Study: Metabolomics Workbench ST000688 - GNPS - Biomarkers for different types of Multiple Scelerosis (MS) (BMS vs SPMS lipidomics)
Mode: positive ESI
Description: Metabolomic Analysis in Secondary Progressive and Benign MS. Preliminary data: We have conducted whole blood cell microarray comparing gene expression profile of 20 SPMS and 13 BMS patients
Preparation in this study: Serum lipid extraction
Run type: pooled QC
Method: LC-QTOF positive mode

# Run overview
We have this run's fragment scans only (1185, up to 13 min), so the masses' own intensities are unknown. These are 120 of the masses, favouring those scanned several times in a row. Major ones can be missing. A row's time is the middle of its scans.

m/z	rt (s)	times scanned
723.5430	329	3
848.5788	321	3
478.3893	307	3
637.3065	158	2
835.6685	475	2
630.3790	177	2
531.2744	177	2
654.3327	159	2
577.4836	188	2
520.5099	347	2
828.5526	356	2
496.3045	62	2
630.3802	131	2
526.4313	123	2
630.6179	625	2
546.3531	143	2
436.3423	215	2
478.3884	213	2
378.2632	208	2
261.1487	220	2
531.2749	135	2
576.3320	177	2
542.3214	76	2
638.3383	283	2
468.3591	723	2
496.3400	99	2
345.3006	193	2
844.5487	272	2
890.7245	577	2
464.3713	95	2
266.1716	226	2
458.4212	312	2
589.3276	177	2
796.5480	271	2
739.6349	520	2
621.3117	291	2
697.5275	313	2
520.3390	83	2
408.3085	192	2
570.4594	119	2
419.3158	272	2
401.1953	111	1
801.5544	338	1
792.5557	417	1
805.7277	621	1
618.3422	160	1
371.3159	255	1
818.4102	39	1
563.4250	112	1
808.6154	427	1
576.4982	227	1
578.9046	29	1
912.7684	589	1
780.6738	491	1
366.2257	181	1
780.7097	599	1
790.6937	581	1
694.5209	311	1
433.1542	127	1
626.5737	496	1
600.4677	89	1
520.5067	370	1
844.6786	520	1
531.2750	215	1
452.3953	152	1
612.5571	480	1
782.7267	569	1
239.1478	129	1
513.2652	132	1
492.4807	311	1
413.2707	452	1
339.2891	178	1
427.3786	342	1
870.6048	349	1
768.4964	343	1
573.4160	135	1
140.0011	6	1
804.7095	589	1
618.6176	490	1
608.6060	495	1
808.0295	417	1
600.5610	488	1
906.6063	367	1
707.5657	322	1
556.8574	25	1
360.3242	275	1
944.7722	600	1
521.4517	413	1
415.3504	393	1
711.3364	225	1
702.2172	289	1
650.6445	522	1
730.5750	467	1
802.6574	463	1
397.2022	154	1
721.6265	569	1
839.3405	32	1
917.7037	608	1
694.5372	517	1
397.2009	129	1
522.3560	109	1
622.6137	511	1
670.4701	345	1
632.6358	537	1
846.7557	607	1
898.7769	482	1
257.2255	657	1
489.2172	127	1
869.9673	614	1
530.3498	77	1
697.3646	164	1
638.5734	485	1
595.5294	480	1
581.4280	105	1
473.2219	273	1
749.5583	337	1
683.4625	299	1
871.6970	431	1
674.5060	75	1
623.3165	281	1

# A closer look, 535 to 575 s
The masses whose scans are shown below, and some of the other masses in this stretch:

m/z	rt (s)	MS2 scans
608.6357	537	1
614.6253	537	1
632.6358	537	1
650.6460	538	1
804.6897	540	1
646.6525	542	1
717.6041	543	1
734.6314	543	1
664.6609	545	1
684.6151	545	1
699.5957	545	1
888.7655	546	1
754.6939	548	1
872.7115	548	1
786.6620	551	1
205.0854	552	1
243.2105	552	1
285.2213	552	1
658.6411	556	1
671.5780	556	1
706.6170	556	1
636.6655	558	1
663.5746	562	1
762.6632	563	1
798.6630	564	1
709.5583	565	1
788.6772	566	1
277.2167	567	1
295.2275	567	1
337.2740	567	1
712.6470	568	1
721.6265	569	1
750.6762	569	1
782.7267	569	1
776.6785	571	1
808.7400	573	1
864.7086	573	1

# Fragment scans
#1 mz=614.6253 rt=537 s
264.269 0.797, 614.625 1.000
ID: Best ion formula, uncertain: C42H80NO+. This scan alone may not settle the call. Confidence 0.70.
Assigned peaks:
- 264.269 = C18H34N+
- 614.625 = precursor

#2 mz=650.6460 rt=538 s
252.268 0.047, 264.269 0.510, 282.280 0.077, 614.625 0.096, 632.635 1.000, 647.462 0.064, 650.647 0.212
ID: [M+H]+ of Cer 18:1;O2/24:0, C42H83NO3 (rule-based lipid annotation). Double-bond positions are not determined.
Assigned peaks:
- 252.268 = C17H34N+
- 264.269 = C18H34N+
- 282.280 = C18H36NO+
- 614.625 = C42H80NO+
- 632.635 = C42H82NO2+
- 650.647 = precursor

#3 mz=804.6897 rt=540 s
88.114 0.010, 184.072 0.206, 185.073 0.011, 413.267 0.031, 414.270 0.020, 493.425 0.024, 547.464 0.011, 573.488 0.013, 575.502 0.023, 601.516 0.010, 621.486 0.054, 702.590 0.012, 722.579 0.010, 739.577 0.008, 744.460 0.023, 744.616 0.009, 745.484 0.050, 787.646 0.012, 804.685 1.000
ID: ether phosphatidylcholine; PC O-38:0; C46H94NO7P; [M+H]+.
Assigned peaks:
- 621.486 = C34H70O7P+
- 804.685 = precursor

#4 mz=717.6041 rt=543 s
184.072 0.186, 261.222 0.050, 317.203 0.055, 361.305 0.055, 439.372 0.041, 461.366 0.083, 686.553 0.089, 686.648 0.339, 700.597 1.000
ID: Best ion formula, uncertain: C45H81O6+. Confidence 0.76.
Assigned peaks:
- 261.222 = C18H29O+
- 700.597 = C45H80O5+•

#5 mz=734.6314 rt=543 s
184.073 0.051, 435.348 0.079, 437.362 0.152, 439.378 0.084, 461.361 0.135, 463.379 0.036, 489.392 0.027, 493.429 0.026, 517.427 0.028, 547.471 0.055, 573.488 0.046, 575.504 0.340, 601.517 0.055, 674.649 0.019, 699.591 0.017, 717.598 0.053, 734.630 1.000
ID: Lipid: TG 42:3 (C45H80O6, [M+NH4]+).
Assigned peaks:
- 435.348 = C27H47O4+
- 437.362 = C27H49O4+
- 439.378 = C27H51O4+
- 461.361 = C29H49O4+
- 463.379 = C29H51O4+
- 489.392 = C31H53O4+
- 517.427 = C33H57O4+
- 547.471 = C35H63O4+
- 573.488 = C37H65O4+
- 575.504 = C37H67O4+
- 601.517 = C39H69O4+
- 699.591 = C45H79O5+
- 734.630 = precursor

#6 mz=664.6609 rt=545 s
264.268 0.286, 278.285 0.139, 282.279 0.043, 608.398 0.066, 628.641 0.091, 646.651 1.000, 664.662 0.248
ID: Likely formula C43H85NO3 ([M+H]+, ion C43H86NO3+). Confidence 0.98. Likely class: Sphingolipids.
Assigned peaks:
- 264.268 = C18H34N+
- 278.285 = C19H36N+
- 282.279 = C18H36NO+
- 628.641 = C43H82NO+
- 646.651 = C43H84NO2+
- 664.662 = precursor

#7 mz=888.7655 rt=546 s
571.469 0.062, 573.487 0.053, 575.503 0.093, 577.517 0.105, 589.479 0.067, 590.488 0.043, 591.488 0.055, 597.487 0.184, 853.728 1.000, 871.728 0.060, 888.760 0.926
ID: Likely formula C55H98O7 ([M+NH4]+, ion C55H102NO7+). Confidence 0.98. Likely class: Glycerolipids.
Assigned peaks:
- 571.469 = C37H63O4+
- 573.487 = C37H65O4+
- 575.503 = C37H67O4+
- 577.517 = C37H69O4+
- 853.728 = C55H97O6+
- 888.760 = precursor

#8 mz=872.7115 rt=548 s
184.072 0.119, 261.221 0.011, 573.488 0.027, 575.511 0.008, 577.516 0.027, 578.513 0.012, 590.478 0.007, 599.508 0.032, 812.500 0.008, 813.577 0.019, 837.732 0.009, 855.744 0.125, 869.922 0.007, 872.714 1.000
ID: Fragments are those of a phosphatidylcholine. Mass fits PC 42:1, C50H98NO8P, as [M+H]+.
Assigned peaks:
- 261.221 = C18H29O+
- 577.516 = C37H69O4+
- 578.513 = C36H68NO4+
- 872.714 = precursor

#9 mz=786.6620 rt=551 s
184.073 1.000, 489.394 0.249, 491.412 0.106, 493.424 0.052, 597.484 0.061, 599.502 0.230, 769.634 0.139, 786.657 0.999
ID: Level 3: TG 46:5 | C49H84O6 | [M+NH4]+.
Assigned peaks:
- 489.394 = C31H53O4+
- 493.424 = C31H57O4+
- 597.484 = C39H65O4+
- 599.502 = C39H67O4+
- 769.634 = C49H85O6+
- 786.657 = precursor

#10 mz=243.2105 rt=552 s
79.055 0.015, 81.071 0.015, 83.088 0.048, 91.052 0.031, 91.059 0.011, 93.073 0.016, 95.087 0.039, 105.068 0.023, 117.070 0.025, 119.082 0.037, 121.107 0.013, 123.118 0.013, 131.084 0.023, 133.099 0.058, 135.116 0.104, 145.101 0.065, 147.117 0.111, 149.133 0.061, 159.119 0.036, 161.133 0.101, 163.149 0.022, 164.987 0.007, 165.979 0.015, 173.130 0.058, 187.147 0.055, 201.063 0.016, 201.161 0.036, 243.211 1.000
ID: Precursor loses C4H8 to 187.147. Small ions: 163.149 C12H19+, 149.133 C11H17+, 147.117 C11H15+, 145.101 C11H13+, 117.070 C9H9+, 81.071 C6H9+, 79.055 C6H7+. No formula scored well. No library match.

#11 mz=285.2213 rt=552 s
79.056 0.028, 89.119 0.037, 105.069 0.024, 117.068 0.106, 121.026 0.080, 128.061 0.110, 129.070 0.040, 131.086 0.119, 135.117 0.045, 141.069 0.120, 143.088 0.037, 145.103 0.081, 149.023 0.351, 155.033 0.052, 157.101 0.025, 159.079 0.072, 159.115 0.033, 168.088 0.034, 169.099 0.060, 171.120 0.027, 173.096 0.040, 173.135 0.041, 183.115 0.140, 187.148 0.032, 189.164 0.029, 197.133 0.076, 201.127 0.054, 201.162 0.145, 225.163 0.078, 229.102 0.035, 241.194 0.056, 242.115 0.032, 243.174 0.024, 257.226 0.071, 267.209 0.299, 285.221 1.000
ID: Composition C20H29O+; not identified further.

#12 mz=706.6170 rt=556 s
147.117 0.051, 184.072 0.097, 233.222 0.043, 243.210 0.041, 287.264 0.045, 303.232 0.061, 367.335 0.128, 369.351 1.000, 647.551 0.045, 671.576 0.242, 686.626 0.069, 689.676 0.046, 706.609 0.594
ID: Lipid CE 20:4;O (C47H76O3, [M+NH4]+); chains and positions are not fixed. Confidence 0.96.
Assigned peaks:
- 147.117 = C11H15+
- 243.210 = C18H27+
- 303.232 = C20H31O2+
- 367.335 = C27H43+
- 369.351 = C27H45+
- 671.576 = C47H75O2+
- 706.609 = precursor

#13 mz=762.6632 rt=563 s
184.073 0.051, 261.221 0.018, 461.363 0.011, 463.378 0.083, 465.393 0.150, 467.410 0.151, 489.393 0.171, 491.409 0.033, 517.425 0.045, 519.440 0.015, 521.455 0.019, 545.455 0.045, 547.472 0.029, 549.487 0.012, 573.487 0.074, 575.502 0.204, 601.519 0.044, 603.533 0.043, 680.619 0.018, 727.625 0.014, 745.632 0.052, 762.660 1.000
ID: triacylglycerol; TG 44:3; C47H84O6; [M+NH4]+.
Assigned peaks:
- 261.221 = C18H29O+
- 461.363 = C29H49O4+
- 463.378 = C29H51O4+
- 465.393 = C29H53O4+
- 467.410 = C29H55O4+
- 489.393 = C31H53O4+
- 491.409 = C31H55O4+
- 517.425 = C33H57O4+
- 519.440 = C33H59O4+
- 521.455 = C33H61O4+
- 545.455 = C35H61O4+
- 547.472 = C35H63O4+
- 549.487 = C35H65O4+
- 573.487 = C37H65O4+
- 575.502 = C37H67O4+
- 601.519 = C39H69O4+
- 603.533 = C39H71O4+
- 680.619 = C42H82NO5+
- 727.625 = C47H83O5+
- 745.632 = C47H85O6+
- 762.660 = precursor

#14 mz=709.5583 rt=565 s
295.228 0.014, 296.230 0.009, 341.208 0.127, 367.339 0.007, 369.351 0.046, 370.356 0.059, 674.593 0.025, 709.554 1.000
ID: Likely formula C47H74O3 ([M+Na]+, ion C47H74NaO3+). This scan alone may not settle the call. Confidence 0.73.
Assigned peaks:
- 295.228 = C18H31O3+
- 341.208 = C20H30NaO3+
- 709.554 = precursor

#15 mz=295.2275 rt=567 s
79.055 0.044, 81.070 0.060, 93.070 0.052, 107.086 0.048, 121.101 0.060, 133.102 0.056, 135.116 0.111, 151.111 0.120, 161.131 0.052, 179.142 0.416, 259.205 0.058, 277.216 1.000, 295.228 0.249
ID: Likely formula C18H30O3 ([M+H]+, ion C18H31O3+). Confidence 0.90.
Assigned peaks:
- 81.070 = C6H9+
- 93.070 = C7H9+
- 107.086 = C8H11+
- 121.101 = C9H13+
- 133.102 = C10H13+
- 135.116 = C10H15+
- 151.111 = C10H15O+
- 259.205 = C18H27O+
- 277.216 = C18H29O2+
- 295.228 = precursor

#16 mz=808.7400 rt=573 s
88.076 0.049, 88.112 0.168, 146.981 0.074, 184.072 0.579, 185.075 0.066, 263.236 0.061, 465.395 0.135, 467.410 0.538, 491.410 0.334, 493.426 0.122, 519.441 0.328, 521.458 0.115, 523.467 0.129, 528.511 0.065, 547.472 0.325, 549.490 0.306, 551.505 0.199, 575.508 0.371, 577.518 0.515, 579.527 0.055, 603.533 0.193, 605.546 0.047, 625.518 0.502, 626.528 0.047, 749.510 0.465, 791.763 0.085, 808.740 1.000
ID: Formula only (level 4): ion C50H98NO6+; adduct uncertain.
Assigned peaks:
- 88.076 = C4H10NO+
- 88.112 = C5H14N+
- 263.236 = C18H31O+
- 465.395 = C29H53O4+
- 467.410 = C29H55O4+
- 493.426 = C31H57O4+
- 521.458 = C33H61O4+
- 549.490 = C35H65O4+
- 551.505 = C35H67O4+
- 577.518 = C37H69O4+
- 808.740 = precursor

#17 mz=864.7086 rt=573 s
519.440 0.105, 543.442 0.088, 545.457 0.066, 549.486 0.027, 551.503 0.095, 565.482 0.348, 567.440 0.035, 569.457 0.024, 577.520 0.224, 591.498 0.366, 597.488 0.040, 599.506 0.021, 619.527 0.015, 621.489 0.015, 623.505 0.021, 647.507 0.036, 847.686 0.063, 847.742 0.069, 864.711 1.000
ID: [M+NH4]+ of TG 52:8, C55H90O6 (rule-based lipid annotation). Only the total of carbons and double bonds is known.
Assigned peaks:
- 519.440 = C33H59O4+
- 543.442 = C35H59O4+
- 545.457 = C35H61O4+
- 549.486 = C35H65O4+
- 551.503 = C35H67O4+
- 565.482 = C35H65O5+
- 567.440 = C37H59O4+
- 569.457 = C37H61O4+
- 577.520 = C37H69O4+
- 591.498 = C37H67O5+
- 597.488 = C39H65O4+
- 619.527 = C39H71O5+
- 621.489 = C41H65O4+
- 623.505 = C41H67O4+
- 864.711 = precursor

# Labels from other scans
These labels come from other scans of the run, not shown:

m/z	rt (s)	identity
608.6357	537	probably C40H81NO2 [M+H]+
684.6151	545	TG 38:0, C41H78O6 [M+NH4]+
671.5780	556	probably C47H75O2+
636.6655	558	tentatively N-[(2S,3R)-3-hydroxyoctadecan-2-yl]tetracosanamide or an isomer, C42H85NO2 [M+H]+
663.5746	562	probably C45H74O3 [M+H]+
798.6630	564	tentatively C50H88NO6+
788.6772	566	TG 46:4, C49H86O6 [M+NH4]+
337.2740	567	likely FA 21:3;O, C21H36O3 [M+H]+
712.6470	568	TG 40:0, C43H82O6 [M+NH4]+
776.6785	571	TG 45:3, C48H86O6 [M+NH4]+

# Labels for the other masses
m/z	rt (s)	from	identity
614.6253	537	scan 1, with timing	probably [M+H-2H2O]+ of the molecule that gives 650.6460 (Cer 18:1;O2/24:0)
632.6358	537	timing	probably [M+H-H2O]+ of the molecule that gives 650.6460 (Cer 18:1;O2/24:0)
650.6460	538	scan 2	Cer 18:1;O2/24:0, C42H83NO3 [M+H]+
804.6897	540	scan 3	PC O-38:0, C46H94NO7P [M+H]+
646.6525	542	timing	probably [M+H-H2O]+ of the molecule that gives 664.6609 (C43H85NO3)
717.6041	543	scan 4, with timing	probably [M+H]+ of the molecule that gives 734.6314 (TG 42:3)
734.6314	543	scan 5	TG 42:3, C45H80O6 [M+NH4]+
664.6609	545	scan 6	probably C43H85NO3 [M+H]+
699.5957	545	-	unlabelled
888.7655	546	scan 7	probably C55H98O7 [M+NH4]+
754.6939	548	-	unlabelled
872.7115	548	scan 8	PC 42:1, C50H98NO8P [M+H]+
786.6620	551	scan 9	TG 46:5, C49H84O6 [M+NH4]+
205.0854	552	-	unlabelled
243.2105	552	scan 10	unlabelled
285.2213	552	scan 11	probably C20H29O+
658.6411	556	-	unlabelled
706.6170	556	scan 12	CE 20:4;O, C47H76O3 [M+NH4]+
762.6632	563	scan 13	TG 44:3, C47H84O6 [M+NH4]+
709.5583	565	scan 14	probably C47H74O3 [M+Na]+
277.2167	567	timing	probably [M+H-H2O]+ of the molecule that gives 295.2275 (C18H30O3)
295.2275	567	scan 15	probably C18H30O3 [M+H]+
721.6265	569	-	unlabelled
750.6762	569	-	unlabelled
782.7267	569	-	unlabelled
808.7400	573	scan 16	C50H98NO6+
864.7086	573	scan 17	TG 52:8, C55H90O6 [M+NH4]+

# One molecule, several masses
- At 538 s, 3 masses probably come from one molecule, Cer 18:1;O2/24:0 (C42H83NO3): 650.6460 [M+H]+, 632.6358 [M+H-H2O]+ and 614.6253 [M+H-2H2O]+.
- At 543 s, 2 masses probably come from one molecule, TG 42:3 (C45H80O6): 734.6314 [M+NH4]+ and 717.6041 [M+H]+.
- At 545 s, 2 masses probably come from one molecule, C43H85NO3: 664.6609 [M+H]+ and 646.6525 [M+H-H2O]+.
- At 567 s, 2 masses probably come from one molecule, C18H30O3: 295.2275 [M+H]+ and 277.2167 [M+H-H2O]+.